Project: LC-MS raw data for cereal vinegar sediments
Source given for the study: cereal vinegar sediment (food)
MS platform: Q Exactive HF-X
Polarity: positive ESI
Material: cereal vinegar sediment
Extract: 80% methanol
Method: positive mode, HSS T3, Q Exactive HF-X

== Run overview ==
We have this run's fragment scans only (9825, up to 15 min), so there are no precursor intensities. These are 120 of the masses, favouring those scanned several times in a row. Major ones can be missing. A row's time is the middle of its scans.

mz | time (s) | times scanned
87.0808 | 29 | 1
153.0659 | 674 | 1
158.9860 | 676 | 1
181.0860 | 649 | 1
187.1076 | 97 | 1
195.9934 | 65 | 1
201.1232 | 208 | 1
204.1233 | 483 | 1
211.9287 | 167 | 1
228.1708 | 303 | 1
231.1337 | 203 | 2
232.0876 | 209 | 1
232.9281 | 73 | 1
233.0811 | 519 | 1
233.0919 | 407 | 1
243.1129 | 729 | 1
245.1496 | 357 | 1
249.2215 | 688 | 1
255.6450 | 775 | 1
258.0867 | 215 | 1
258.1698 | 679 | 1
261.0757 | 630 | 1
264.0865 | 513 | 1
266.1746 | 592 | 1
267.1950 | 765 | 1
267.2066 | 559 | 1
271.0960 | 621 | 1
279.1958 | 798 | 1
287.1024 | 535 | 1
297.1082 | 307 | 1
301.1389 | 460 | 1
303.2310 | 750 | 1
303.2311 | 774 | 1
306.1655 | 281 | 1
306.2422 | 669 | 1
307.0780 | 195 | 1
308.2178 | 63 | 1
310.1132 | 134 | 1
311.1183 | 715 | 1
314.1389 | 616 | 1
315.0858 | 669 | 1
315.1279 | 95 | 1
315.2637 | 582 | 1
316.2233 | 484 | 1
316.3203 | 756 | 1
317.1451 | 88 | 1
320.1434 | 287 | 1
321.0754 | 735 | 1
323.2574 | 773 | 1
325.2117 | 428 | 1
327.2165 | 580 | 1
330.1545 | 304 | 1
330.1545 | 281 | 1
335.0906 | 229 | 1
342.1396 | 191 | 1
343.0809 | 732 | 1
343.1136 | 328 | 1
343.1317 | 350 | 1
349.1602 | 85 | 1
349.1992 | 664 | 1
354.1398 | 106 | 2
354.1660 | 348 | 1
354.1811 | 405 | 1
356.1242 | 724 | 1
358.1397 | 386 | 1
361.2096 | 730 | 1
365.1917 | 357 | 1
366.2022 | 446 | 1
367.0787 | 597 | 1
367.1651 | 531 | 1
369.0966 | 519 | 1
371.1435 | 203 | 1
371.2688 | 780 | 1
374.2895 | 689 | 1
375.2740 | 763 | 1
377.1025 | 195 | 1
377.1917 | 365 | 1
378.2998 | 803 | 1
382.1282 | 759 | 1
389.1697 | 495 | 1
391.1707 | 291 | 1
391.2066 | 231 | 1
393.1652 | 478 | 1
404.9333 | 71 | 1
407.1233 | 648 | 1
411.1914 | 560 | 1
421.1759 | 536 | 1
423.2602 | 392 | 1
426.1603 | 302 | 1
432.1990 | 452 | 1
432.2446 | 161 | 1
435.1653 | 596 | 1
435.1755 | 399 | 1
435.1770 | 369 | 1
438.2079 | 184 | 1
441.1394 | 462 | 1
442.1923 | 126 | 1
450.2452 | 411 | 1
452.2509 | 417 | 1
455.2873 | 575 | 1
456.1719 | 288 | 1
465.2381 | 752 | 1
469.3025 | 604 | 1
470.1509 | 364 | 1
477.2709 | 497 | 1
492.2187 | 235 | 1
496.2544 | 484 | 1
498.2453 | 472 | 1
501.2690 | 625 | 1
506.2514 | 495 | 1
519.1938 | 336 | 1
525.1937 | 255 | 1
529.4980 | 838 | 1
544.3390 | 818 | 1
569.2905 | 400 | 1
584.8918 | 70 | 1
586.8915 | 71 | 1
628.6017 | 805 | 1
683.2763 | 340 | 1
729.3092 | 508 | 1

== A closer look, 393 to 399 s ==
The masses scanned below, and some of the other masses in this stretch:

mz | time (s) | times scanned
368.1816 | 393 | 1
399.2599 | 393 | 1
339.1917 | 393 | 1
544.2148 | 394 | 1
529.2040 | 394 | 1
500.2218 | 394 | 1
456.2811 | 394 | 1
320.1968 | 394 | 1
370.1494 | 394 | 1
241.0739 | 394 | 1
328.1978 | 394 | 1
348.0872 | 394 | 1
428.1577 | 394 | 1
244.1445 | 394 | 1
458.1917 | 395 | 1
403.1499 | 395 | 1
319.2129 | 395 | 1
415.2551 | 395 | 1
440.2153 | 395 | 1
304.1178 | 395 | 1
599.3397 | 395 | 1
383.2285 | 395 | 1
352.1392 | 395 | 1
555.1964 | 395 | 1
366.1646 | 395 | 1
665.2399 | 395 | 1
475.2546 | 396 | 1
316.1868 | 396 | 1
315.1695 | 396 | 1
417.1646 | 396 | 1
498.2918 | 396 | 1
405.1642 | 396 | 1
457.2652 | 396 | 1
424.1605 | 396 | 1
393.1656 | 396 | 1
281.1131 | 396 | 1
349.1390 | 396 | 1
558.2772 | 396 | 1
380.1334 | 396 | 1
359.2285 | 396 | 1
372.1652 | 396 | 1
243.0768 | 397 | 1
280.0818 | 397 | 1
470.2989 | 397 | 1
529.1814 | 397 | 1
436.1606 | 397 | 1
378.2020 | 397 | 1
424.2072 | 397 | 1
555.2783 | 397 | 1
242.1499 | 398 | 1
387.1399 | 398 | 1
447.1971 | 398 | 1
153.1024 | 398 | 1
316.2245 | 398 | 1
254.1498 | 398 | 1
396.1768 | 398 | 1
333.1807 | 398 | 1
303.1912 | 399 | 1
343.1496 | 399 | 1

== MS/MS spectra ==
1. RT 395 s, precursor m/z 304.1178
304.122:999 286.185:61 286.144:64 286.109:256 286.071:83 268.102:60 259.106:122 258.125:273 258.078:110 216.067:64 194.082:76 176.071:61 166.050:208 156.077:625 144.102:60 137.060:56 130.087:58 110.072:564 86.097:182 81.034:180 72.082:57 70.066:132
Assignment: Neutral losses: H2O to 286.109, C2H6O to 258.078. Small ions: 156.077 C6H10N3O2+, 130.087 C6H12NO2+, 110.072 C5H8N3+, 86.097 C5H12N+, 81.034 C5H5O+, 72.082 C4H10N+, 70.066 C4H8N+. Often a marker: 110.072 (histidine immonium), 86.097 (leucine or isoleucine immonium), 70.066 (proline immonium); isomers are possible.

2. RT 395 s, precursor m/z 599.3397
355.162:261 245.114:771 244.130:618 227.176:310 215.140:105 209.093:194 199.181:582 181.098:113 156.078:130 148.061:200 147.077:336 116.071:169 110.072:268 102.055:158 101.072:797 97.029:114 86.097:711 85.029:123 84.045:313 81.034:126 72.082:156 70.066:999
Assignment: Ion C27H47N6O9+, likely [M+H]+ of C27H46N6O9; structure open. Estimated probability 1.00.
Assigned peaks: 70.066 = C4H8N+; 72.082 = C4H10N+; 81.034 = C5H5O+; 84.045 = C4H6NO+; 85.029 = C4H5O2+; 86.097 = C5H12N+; 97.029 = C5H5O2+; 101.072 = C4H9N2O+; 102.055 = C4H8NO2+; 110.072 = C5H8N3+; 116.071 = C5H10NO2+; 147.077 = C5H11N2O3+; 148.061 = C5H10NO4+; 156.078 = C6H10N3O2+; 181.098 = C9H13N2O2+; 199.181 = C11H23N2O+; 209.093 = C10H13N2O3+; 215.140 = C10H19N2O3+; 227.176 = C12H23N2O2+; 244.130 = C10H18N3O4+; 245.114 = C10H17N2O5+; 355.162 = C15H23N4O6+

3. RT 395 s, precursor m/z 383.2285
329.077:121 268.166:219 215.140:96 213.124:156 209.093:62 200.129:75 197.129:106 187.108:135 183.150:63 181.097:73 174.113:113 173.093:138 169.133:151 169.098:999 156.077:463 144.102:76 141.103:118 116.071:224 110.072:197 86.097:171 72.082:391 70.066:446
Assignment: Ion C18H31N4O5+, likely [M+H]+ of C18H30N4O5; structure open. Estimated probability 1.00.
Assigned peaks: 70.066 = C4H8N+; 72.082 = C4H10N+; 86.097 = C5H12N+; 110.072 = C5H8N3+; 116.071 = C5H10NO2+; 141.103 = C7H13N2O+; 144.102 = C7H14NO2+; 156.077 = C6H10N3O2+; 169.098 = C8H13N2O2+; 169.133 = C9H17N2O+; 173.093 = C7H13N2O3+; 174.113 = C8H16NO3+; 181.097 = C9H13N2O2+; 183.150 = C10H19N2O+; 187.108 = C8H15N2O3+ (loss of C10H16N2O2); 197.129 = C10H17N2O2+ (loss of C8H14N2O3); 200.129 = C10H18NO3+ (loss of C8H13N3O2); 209.093 = C10H13N2O3+ (loss of C8H18N2O2); 213.124 = C10H17N2O3+ (loss of C8H14N2O2); 215.140 = C10H19N2O3+ (loss of C8H12N2O2); 268.166 = C13H22N3O3+ (loss of C5H9NO2)

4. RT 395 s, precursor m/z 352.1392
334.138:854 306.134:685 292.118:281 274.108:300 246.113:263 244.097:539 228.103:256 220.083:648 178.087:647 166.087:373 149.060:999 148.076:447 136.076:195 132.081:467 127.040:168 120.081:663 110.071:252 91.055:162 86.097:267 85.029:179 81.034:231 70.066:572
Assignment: Neutral losses: CH2O2 to 306.134, C2H4O2 to 292.118, C8H13NO5 to 149.060. Small ions: 136.076 C8H10NO+, 132.081 C9H10N+, 127.040 C6H7O3+, 120.081 C8H10N+, 110.071 C5H8N3+, 91.055 C7H7+, 86.097 C5H12N+, 85.029 C4H5O2+, 81.034 C5H5O+, 70.066 C4H8N+. Often a marker: 136.076 (tyrosine immonium), 120.081 (phenylalanine immonium), 110.071 (histidine immonium); isomers are possible.

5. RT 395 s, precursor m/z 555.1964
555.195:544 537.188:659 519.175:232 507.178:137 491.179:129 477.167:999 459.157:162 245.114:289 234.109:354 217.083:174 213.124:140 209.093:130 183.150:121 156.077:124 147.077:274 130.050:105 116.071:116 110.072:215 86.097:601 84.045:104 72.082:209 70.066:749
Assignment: Neutral losses: H2O to 537.188. Small ions: 156.077 C6H10N3O2+, 147.077 C5H11N2O3+, 130.050 C5H8NO3+, 116.071 C5H10NO2+, 110.072 C5H8N3+, 86.097 C5H12N+, 84.045 C4H6NO+, 72.082 C4H10N+, 70.066 C4H8N+. Often a marker: 110.072 (histidine immonium), 86.097 (leucine or isoleucine immonium), 70.066 (proline immonium); isomers are possible.

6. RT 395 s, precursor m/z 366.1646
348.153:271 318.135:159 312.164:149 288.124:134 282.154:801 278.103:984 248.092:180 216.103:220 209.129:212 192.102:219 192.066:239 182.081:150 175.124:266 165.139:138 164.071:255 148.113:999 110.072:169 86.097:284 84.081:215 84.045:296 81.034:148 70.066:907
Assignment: Ranked ion formulas (unconfirmed): C17H24N3O6+, score 0.56. Top candidate: [M+H]+ of C17H23N3O6. Under C17H24N3O6+: fragment formulas: 288.124 C16H18NO4+, 278.103 C14H16NO5+, 248.092 C13H14NO4+, 216.103 C13H14NO2+, 209.129 C11H17N2O2+, 192.102 C11H14NO2+, 192.066 C10H10NO3+, 182.081 C9H12NO3+, 175.124 C11H15N2+, 165.139 C10H17N2+, 164.071 C9H10NO2+, 148.113 C10H14N+, 110.072 C5H8N3+, 86.097 C5H12N+, 84.081 C5H10N+, 84.045 C4H6NO+, 81.034 C5H5O+, 70.066 C4H8N+.

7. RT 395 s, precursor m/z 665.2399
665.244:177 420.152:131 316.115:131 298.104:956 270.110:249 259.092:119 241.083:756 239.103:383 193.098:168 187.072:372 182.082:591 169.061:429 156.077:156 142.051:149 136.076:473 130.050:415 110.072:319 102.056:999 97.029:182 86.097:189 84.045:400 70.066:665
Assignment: Small ions: 169.061 C7H9N2O3+, 156.077 C6H10N3O2+, 142.051 C6H8NO3+, 136.076 C8H10NO+, 130.050 C5H8NO3+, 110.072 C5H8N3+, 102.056 C4H8NO2+, 97.029 C5H5O2+, 86.097 C5H12N+, 84.045 C4H6NO+, 70.066 C4H8N+. Often a marker: 136.076 (tyrosine immonium), 110.072 (histidine immonium), 86.097 (leucine or isoleucine immonium); isomers are possible.

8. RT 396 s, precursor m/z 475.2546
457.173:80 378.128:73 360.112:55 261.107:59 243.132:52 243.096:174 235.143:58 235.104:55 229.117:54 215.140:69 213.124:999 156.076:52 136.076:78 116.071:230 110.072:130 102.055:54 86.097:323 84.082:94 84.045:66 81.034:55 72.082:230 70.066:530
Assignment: Ion C24H35N4O6+, likely [M+H]+ of C24H34N4O6; structure open. Estimated probability 0.99.
Assigned peaks: 70.066 = C4H8N+; 72.082 = C4H10N+; 81.034 = C5H5O+; 84.045 = C4H6NO+; 84.082 = C5H10N+; 86.097 = C5H12N+; 102.055 = C4H8NO2+; 110.072 = C5H8N3+; 116.071 = C5H10NO2+; 136.076 = C8H10NO+; 213.124 = C10H17N2O3+; 215.140 = C10H19N2O3+; 235.104 = C7H15N4O5+; 243.132 = C6H19N4O6+

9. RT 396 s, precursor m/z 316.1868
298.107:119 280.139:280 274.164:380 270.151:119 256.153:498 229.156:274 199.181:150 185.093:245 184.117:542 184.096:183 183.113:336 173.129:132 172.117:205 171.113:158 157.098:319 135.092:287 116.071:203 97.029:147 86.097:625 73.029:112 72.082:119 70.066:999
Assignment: Tentative composition C14H26N3O5+. Estimated probability 0.57.
Candidates for C14H25N3O5 [M+H]+, with the chance of each: Ser-Pro-Ile, CCC(C)C(NC(=O)C1CCCN1C(=O)C(N)CO)C(=O)O 0.20; Pro-Ser-Ile, CCC(C)C(NC(=O)C(CO)NC(=O)C1CCCN1)C(=O)O 0.05; Ser-Ile-Pro, CCC(C)C(NC(=O)C(N)CO)C(=O)N1CCCC1C(=O)O 0.05; Ser-Pro-Leu, CC(C)CC(NC(=O)C1CCCN1C(=O)C(N)CO)C(=O)O 0.05; something else 0.65
Assigned peaks: 70.066 = C4H8N+; 72.082 = C4H10N+; 73.029 = C3H5O2+; 86.097 = C5H12N+; 97.029 = C5H5O2+; 116.071 = C5H10NO2+; 135.092 = C8H11N2+ (loss of C6H15NO5); 157.098 = C7H13N2O2+ (loss of C7H13NO3); 171.113 = C8H15N2O2+ (loss of C6H11NO3); 173.129 = C8H17N2O2+ (loss of C6H9NO3); 183.113 = C9H15N2O2+ (loss of C5H11NO3); 185.093 = C8H13N2O3+ (loss of C6H13NO2); 199.181 = C11H23N2O+ (loss of C3H3NO4); 229.156 = C11H21N2O3+ (loss of C3H5NO2)

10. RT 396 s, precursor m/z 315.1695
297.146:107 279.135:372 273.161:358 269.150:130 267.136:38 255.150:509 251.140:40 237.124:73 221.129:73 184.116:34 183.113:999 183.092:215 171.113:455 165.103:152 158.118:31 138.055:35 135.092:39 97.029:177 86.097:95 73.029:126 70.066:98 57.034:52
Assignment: Ranked ion formulas (unconfirmed): C18H23N2O3+, score 0.24. Neutral losses: C2H2O to 273.161, C2H4O2 to 255.150. Small ions: 171.113 C8H15N2O2+, 165.103 C9H13N2O+, 97.029 C5H5O2+, 86.097 C5H12N+, 73.029 C3H5O2+, 70.066 C4H8N+, 57.034 C3H5O+.

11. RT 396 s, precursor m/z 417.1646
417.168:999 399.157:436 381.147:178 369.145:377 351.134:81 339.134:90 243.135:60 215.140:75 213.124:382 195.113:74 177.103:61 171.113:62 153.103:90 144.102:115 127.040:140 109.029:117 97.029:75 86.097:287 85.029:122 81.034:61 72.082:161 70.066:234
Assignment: Ranked ion formulas (unconfirmed): C21H25N2O7+, score 0.53. Top candidate: [M+H]+ of C21H24N2O7. Under C21H25N2O7+: assigned product ions: 399.157 C21H23N2O6+, 381.147 C21H21N2O5+, 369.145 C20H21N2O5+, 351.134 C20H19N2O4+, 243.135 C11H19N2O4+, 215.140 C10H19N2O3+, 213.124 C10H17N2O3+, 195.113 C10H15N2O2+, 177.103 C10H13N2O+, 171.113 C8H15N2O2+, 153.103 C8H13N2O+, 144.102 C7H14NO2+, 127.040 C6H7O3+, 109.029 C6H5O2+, 97.029 C5H5O2+, 86.097 C5H12N+, 85.029 C4H5O2+, 81.034 C5H5O+, 72.082 C4H10N+, 70.066 C4H8N+. Neutral losses: H2O to 399.157.

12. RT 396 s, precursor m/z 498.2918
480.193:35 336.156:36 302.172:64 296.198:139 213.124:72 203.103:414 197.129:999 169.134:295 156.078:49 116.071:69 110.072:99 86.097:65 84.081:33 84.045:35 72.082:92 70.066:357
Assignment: Ion C23H40N5O7+, likely [M+H]+ of C23H39N5O7; structure open. Estimated probability 0.99.
Assigned peaks: 70.066 = C4H8N+; 72.082 = C4H10N+; 86.097 = C5H12N+; 110.072 = C5H8N3+; 116.071 = C5H10NO2+; 156.078 = C6H10N3O2+; 169.134 = C9H17N2O+; 197.129 = C10H17N2O2+; 203.103 = C8H15N2O4+; 213.124 = C10H17N2O3+; 296.198 = C15H26N3O3+; 302.172 = C13H24N3O5+ (loss of C10H16N2O2)

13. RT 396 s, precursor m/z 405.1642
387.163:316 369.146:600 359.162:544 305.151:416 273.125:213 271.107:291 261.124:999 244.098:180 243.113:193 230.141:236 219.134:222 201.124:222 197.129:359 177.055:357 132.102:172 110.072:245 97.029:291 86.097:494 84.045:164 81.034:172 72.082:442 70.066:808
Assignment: Ranked ion formulas (unconfirmed): C20H25N2O7+, score 0.33. Neutral losses: C6H10O5 to 243.113. Small ions: 132.102 C6H14NO2+, 110.072 C5H8N3+, 97.029 C5H5O2+, 86.097 C5H12N+, 84.045 C4H6NO+, 81.034 C5H5O+, 72.082 C4H10N+, 70.066 C4H8N+. Often a marker: 110.072 (histidine immonium), 86.097 (leucine or isoleucine immonium), 84.045 (glutamate or glutamine fragment); isomers are possible.

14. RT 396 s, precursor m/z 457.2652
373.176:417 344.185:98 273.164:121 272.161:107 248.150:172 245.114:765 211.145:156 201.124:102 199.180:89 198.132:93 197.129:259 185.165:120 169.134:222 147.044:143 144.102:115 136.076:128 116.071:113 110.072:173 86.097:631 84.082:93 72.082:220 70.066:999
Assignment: Ion C21H37N4O7+, likely [M+H]+ of C21H36N4O7; structure open. Estimated probability 0.94.
Assigned peaks: 70.066 = C4H8N+; 72.082 = C4H10N+; 84.082 = C5H10N+; 86.097 = C5H12N+; 110.072 = C5H8N3+; 116.071 = C5H10NO2+; 136.076 = C8H10NO+; 144.102 = C7H14NO2+; 147.044 = C9H7O2+; 169.134 = C9H17N2O+; 185.165 = C10H21N2O+; 197.129 = C10H17N2O2+; 201.124 = C9H17N2O3+; 211.145 = C11H19N2O2+; 245.114 = C10H17N2O5+; 248.150 = C11H22NO5+; 272.161 = C12H22N3O4+ (loss of C9H15NO3)

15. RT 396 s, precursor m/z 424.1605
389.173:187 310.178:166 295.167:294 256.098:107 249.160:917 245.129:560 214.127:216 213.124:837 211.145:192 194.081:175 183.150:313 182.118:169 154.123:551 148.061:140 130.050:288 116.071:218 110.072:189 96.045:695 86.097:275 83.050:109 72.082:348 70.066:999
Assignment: Small ions: 154.123 C9H16NO+, 130.050 C5H8NO3+, 116.071 C5H10NO2+, 110.072 C5H8N3+, 96.045 C5H6NO+, 86.097 C5H12N+, 83.050 C5H7O+, 72.082 C4H10N+, 70.066 C4H8N+. Often a marker: 110.072 (histidine immonium), 86.097 (leucine or isoleucine immonium), 70.066 (proline immonium); isomers are possible.

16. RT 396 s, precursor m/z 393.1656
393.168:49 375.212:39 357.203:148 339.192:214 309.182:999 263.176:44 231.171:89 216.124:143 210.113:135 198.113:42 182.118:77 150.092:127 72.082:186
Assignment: The ion is C19H25N2O7+. This ion alone may not settle the call. Estimated probability 0.97.
Assigned peaks: 72.082 = C4H10N+; 150.092 = C9H12NO+; 182.118 = C10H16NO2+; 198.113 = C10H16NO3+ (loss of C9H9NO4); 210.113 = C11H16NO3+ (loss of C8H9NO4); 216.124 = C10H18NO4+ (loss of C9H7NO3); 263.176 = C15H23N2O2+ (loss of C4H2O5); 309.182 = C16H25N2O4+ (loss of C3O3); 393.168 = precursor

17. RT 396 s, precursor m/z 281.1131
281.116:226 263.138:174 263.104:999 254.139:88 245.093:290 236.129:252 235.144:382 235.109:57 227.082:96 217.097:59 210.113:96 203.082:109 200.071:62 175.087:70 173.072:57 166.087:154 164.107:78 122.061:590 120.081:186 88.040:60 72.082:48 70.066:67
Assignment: [M+H]+ of C13H16N2O5; probably Asp-Phe, NC(CC(=O)O)C(=O)NC(Cc1ccccc1)C(=O)O or a near isomer. Estimated probability 0.88.
Assigned peaks: 70.066 = C4H8N+; 72.082 = C4H10N+; 88.040 = C3H6NO2+ (loss of C10H11NO3); 120.081 = C8H10N+ (loss of C5H7NO5); 122.061 = C7H8NO+ (loss of C6H9NO4); 164.107 = C10H14NO+ (loss of C3H3NO4); 166.087 = C9H12NO2+ (loss of C4H5NO3); 173.072 = C10H9N2O+ (loss of C3H8O4); 175.087 = C10H11N2O+ (loss of C3H6O4); 200.071 = C12H10NO2+; 203.082 = C11H11N2O2+ (loss of C2H6O3); 210.113 = C11H16NO3+ (loss of C2HNO2); 217.097 = C12H13N2O2+ (loss of CH2O2 + H2O); 227.082 = C13H11N2O2+ (loss of 3 H2O); 235.109 = C12H15N2O3+ (loss of CH2O2); 245.093 = C13H13N2O3+ (loss of 2 H2O); 263.104 = C13H15N2O4+ (loss of H2O); 281.116 = precursor

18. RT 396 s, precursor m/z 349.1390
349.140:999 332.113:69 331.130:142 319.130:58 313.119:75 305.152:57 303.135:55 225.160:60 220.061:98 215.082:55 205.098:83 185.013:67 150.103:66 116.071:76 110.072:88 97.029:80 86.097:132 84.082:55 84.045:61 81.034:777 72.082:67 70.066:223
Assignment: Ion C17H21N2O6+, likely [M+H]+ of C17H20N2O6; structure open. Estimated probability 0.86.
Assigned peaks: 70.066 = C4H8N+; 72.082 = C4H10N+; 81.034 = C5H5O+; 84.045 = C4H6NO+; 84.082 = C5H10N+; 86.097 = C5H12N+; 97.029 = C5H5O2+; 116.071 = C5H10NO2+; 205.098 = C11H13N2O2+ (loss of C6H8O4); 215.082 = C12H11N2O2+ (loss of C5H10O4); 220.061 = C11H10NO4+ (loss of C6H11NO2); 303.135 = C16H19N2O4+ (loss of CH2O2); 305.152 = C16H21N2O4+ (loss of CO2); 313.119 = C17H17N2O4+ (loss of 2 H2O); 319.130 = C16H19N2O5+ (loss of CH2O); 331.130 = C17H19N2O5+ (loss of H2O); 349.140 = precursor

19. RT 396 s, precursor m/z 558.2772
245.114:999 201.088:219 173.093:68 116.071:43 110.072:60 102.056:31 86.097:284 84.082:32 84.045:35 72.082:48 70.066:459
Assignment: Tentative composition C24H40N5O10+. Estimated probability 0.61.
Assigned peaks: 70.066 = C4H8N+; 72.082 = C4H10N+; 86.097 = C5H12N+; 110.072 = C5H8N3+; 116.071 = C5H10NO2+; 173.093 = C7H13N2O3+; 201.088 = C8H13N2O4+; 245.114 = C10H17N2O5+

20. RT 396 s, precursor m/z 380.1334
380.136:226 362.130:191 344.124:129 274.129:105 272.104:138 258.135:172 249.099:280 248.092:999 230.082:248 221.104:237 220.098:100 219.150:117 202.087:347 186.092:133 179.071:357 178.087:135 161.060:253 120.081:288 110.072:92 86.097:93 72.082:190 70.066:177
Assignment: Ion C18H22NO8+, likely [M+H]+ of C18H21NO8; structure open. Estimated probability 0.71.
Assigned peaks: 70.066 = C4H8N+; 72.082 = C4H10N+; 86.097 = C5H12N+; 120.081 = C8H10N+; 161.060 = C10H9O2+; 178.087 = C10H12NO2+; 179.071 = C10H11O3+; 186.092 = C12H12NO+ (loss of C6H10O7); 202.087 = C12H12NO2+ (loss of C6H10O6); 220.098 = C12H14NO3+ (loss of C6H8O5); 230.082 = C13H12NO3+ (loss of C5H10O5); 248.092 = C13H14NO4+ (loss of C5H8O4); 380.136 = precursor

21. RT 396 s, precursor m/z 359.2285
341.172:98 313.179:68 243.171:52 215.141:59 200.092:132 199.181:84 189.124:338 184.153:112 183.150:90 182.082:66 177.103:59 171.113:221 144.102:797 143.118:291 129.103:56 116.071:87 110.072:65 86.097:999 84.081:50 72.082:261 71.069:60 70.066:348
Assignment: Tentative composition C16H31N4O5+. Estimated probability 0.57.
Assigned peaks: 70.066 = C4H8N+; 72.082 = C4H10N+; 84.081 = C5H10N+; 86.097 = C5H12N+; 110.072 = C5H8N3+; 116.071 = C5H10NO2+; 129.103 = C6H13N2O+; 143.118 = C7H15N2O+; 144.102 = C7H14NO2+; 171.113 = C8H15N2O2+ (loss of C8H16N2O3); 177.103 = C10H13N2O+; 182.082 = C9H12NO3+ (loss of C7H19N3O2); 183.150 = C10H19N2O+ (loss of C6H12N2O4); 189.124 = C8H17N2O3+ (loss of C8H14N2O2); 199.181 = C11H23N2O+ (loss of C5H8N2O4); 200.092 = C9H14NO4+ (loss of C7H17N3O); 215.141 = C10H19N2O3+ (loss of C6H12N2O2); 243.171 = C12H23N2O3+ (loss of C4H8N2O2)

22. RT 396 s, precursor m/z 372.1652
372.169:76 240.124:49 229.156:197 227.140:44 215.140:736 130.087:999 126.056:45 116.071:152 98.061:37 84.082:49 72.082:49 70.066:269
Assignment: Small ions: 130.087 C6H12NO2+, 116.071 C5H10NO2+, 70.066 C4H8N+. Often a marker: 70.066 (proline immonium); isomers are possible.

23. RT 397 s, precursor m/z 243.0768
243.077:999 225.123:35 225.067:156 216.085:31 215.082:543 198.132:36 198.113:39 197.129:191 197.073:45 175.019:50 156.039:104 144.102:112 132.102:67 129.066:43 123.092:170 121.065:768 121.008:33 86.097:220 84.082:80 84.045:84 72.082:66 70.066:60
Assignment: Ion C13H11N2O3+, likely [M+H]+ of C13H10N2O3; structure open.

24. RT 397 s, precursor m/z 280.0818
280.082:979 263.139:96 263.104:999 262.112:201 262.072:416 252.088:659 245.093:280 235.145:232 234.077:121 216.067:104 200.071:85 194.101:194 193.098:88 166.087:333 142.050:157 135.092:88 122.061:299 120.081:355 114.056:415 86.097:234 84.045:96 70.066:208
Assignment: Neutral losses: H2O to 262.072, CO to 252.088, CH2O2 to 234.077, CH2O2 + H2O to 216.067. Small ions: 142.050 C6H8NO3+, 122.061 C7H8NO+, 120.081 C8H10N+, 114.056 C5H8NO2+, 86.097 C5H12N+, 84.045 C4H6NO+, 70.066 C4H8N+. Often a marker: 120.081 (phenylalanine immonium), 86.097 (leucine or isoleucine immonium), 70.066 (proline immonium); isomers are possible.

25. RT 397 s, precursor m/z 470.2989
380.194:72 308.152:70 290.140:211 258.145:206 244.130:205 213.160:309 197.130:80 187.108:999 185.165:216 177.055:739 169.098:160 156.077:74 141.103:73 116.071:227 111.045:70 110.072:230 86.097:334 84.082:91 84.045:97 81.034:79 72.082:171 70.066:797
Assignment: Tentative composition C22H40N5O6+. Estimated probability 0.53.
Assigned peaks: 70.066 = C4H8N+; 72.082 = C4H10N+; 81.034 = C5H5O+; 84.045 = C4H6NO+; 84.082 = C5H10N+; 86.097 = C5H12N+; 110.072 = C5H8N3+; 111.045 = C6H7O2+; 116.071 = C5H10NO2+; 141.103 = C7H13N2O+; 156.077 = C6H10N3O2+; 169.098 = C8H13N2O2+; 177.055 = C10H9O3+; 185.165 = C10H21N2O+; 187.108 = C8H15N2O3+; 197.130 = C10H17N2O2+; 213.160 = C11H21N2O2+; 244.130 = C10H18N3O4+; 258.145 = C11H20N3O4+

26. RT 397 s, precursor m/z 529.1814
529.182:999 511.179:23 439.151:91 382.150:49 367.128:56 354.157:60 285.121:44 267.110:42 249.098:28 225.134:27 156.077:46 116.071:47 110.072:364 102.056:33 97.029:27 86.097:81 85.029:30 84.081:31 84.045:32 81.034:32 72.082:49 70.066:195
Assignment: Small ions: 156.077 C6H10N3O2+, 116.071 C5H10NO2+, 110.072 C5H8N3+, 102.056 C4H8NO2+, 97.029 C5H5O2+, 86.097 C5H12N+, 85.029 C4H5O2+, 84.081 C5H10N+, 84.045 C4H6NO+, 81.034 C5H5O+, 72.082 C4H10N+, 70.066 C4H8N+. Often a marker: 110.072 (histidine immonium), 86.097 (leucine or isoleucine immonium), 70.066 (proline immonium); isomers are possible.

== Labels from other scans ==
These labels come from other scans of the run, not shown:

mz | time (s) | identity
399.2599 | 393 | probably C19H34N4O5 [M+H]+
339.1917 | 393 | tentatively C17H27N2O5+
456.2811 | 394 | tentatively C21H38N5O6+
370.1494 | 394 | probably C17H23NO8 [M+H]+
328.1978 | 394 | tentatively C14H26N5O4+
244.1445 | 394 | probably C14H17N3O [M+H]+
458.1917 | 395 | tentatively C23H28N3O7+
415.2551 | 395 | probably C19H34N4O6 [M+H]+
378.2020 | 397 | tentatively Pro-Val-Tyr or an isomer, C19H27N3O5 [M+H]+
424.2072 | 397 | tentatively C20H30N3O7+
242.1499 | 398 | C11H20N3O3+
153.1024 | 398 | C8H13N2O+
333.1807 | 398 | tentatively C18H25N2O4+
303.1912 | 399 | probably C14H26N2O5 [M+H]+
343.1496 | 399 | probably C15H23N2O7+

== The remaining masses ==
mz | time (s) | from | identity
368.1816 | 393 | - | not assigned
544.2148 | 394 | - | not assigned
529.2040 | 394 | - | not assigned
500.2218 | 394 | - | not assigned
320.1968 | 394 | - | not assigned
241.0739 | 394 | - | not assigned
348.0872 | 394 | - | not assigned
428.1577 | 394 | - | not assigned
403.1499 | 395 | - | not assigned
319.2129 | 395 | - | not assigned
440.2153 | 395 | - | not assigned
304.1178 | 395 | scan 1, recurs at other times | not assigned (perhaps background, or a peak's tail)
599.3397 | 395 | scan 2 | probably C27H46N6O9 [M+H]+
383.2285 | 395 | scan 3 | probably C18H30N4O5 [M+H]+
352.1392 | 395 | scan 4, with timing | probably [M+H-H2O]+ of the molecule that gives 370.1494 (C17H23NO8)
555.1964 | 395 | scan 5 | not assigned
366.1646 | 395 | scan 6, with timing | probably [M+NH4]+ of the molecule that gives 349.1390 (C17H20N2O6)
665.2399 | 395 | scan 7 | not assigned
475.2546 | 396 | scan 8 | probably C24H34N4O6 [M+H]+
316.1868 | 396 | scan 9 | tentatively C14H26N3O5+
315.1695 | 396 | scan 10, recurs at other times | not assigned (perhaps background, or a peak's tail)
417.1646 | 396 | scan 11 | not assigned
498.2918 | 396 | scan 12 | probably C23H39N5O7 [M+H]+
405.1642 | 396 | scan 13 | not assigned
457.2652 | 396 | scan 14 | probably C21H36N4O7 [M+H]+
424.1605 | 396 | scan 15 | not assigned
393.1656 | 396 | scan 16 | probably C19H25N2O7+
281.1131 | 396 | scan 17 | likely Asp-Phe or an isomer, C13H16N2O5 [M+H]+
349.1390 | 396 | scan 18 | probably C17H20N2O6 [M+H]+
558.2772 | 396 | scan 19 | tentatively C24H40N5O10+
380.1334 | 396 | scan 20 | probably C18H21NO8 [M+H]+
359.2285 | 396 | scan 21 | tentatively C16H31N4O5+
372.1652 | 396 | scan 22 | not assigned
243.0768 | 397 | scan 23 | probably C13H10N2O3 [M+H]+
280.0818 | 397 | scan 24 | not assigned
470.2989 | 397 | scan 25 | tentatively C22H40N5O6+
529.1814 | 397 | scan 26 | not assigned
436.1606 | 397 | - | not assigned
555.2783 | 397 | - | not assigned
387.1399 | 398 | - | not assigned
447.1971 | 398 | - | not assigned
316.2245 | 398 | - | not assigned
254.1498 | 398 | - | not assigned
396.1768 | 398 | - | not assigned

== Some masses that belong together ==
- At 394 s, 2 masses probably come from one molecule, C17H23NO8: 370.1494 [M+H]+ and 352.1392 [M+H-H2O]+.
- At 396 s, 2 masses probably come from one molecule, C17H20N2O6: 349.1390 [M+H]+ and 366.1646 [M+NH4]+.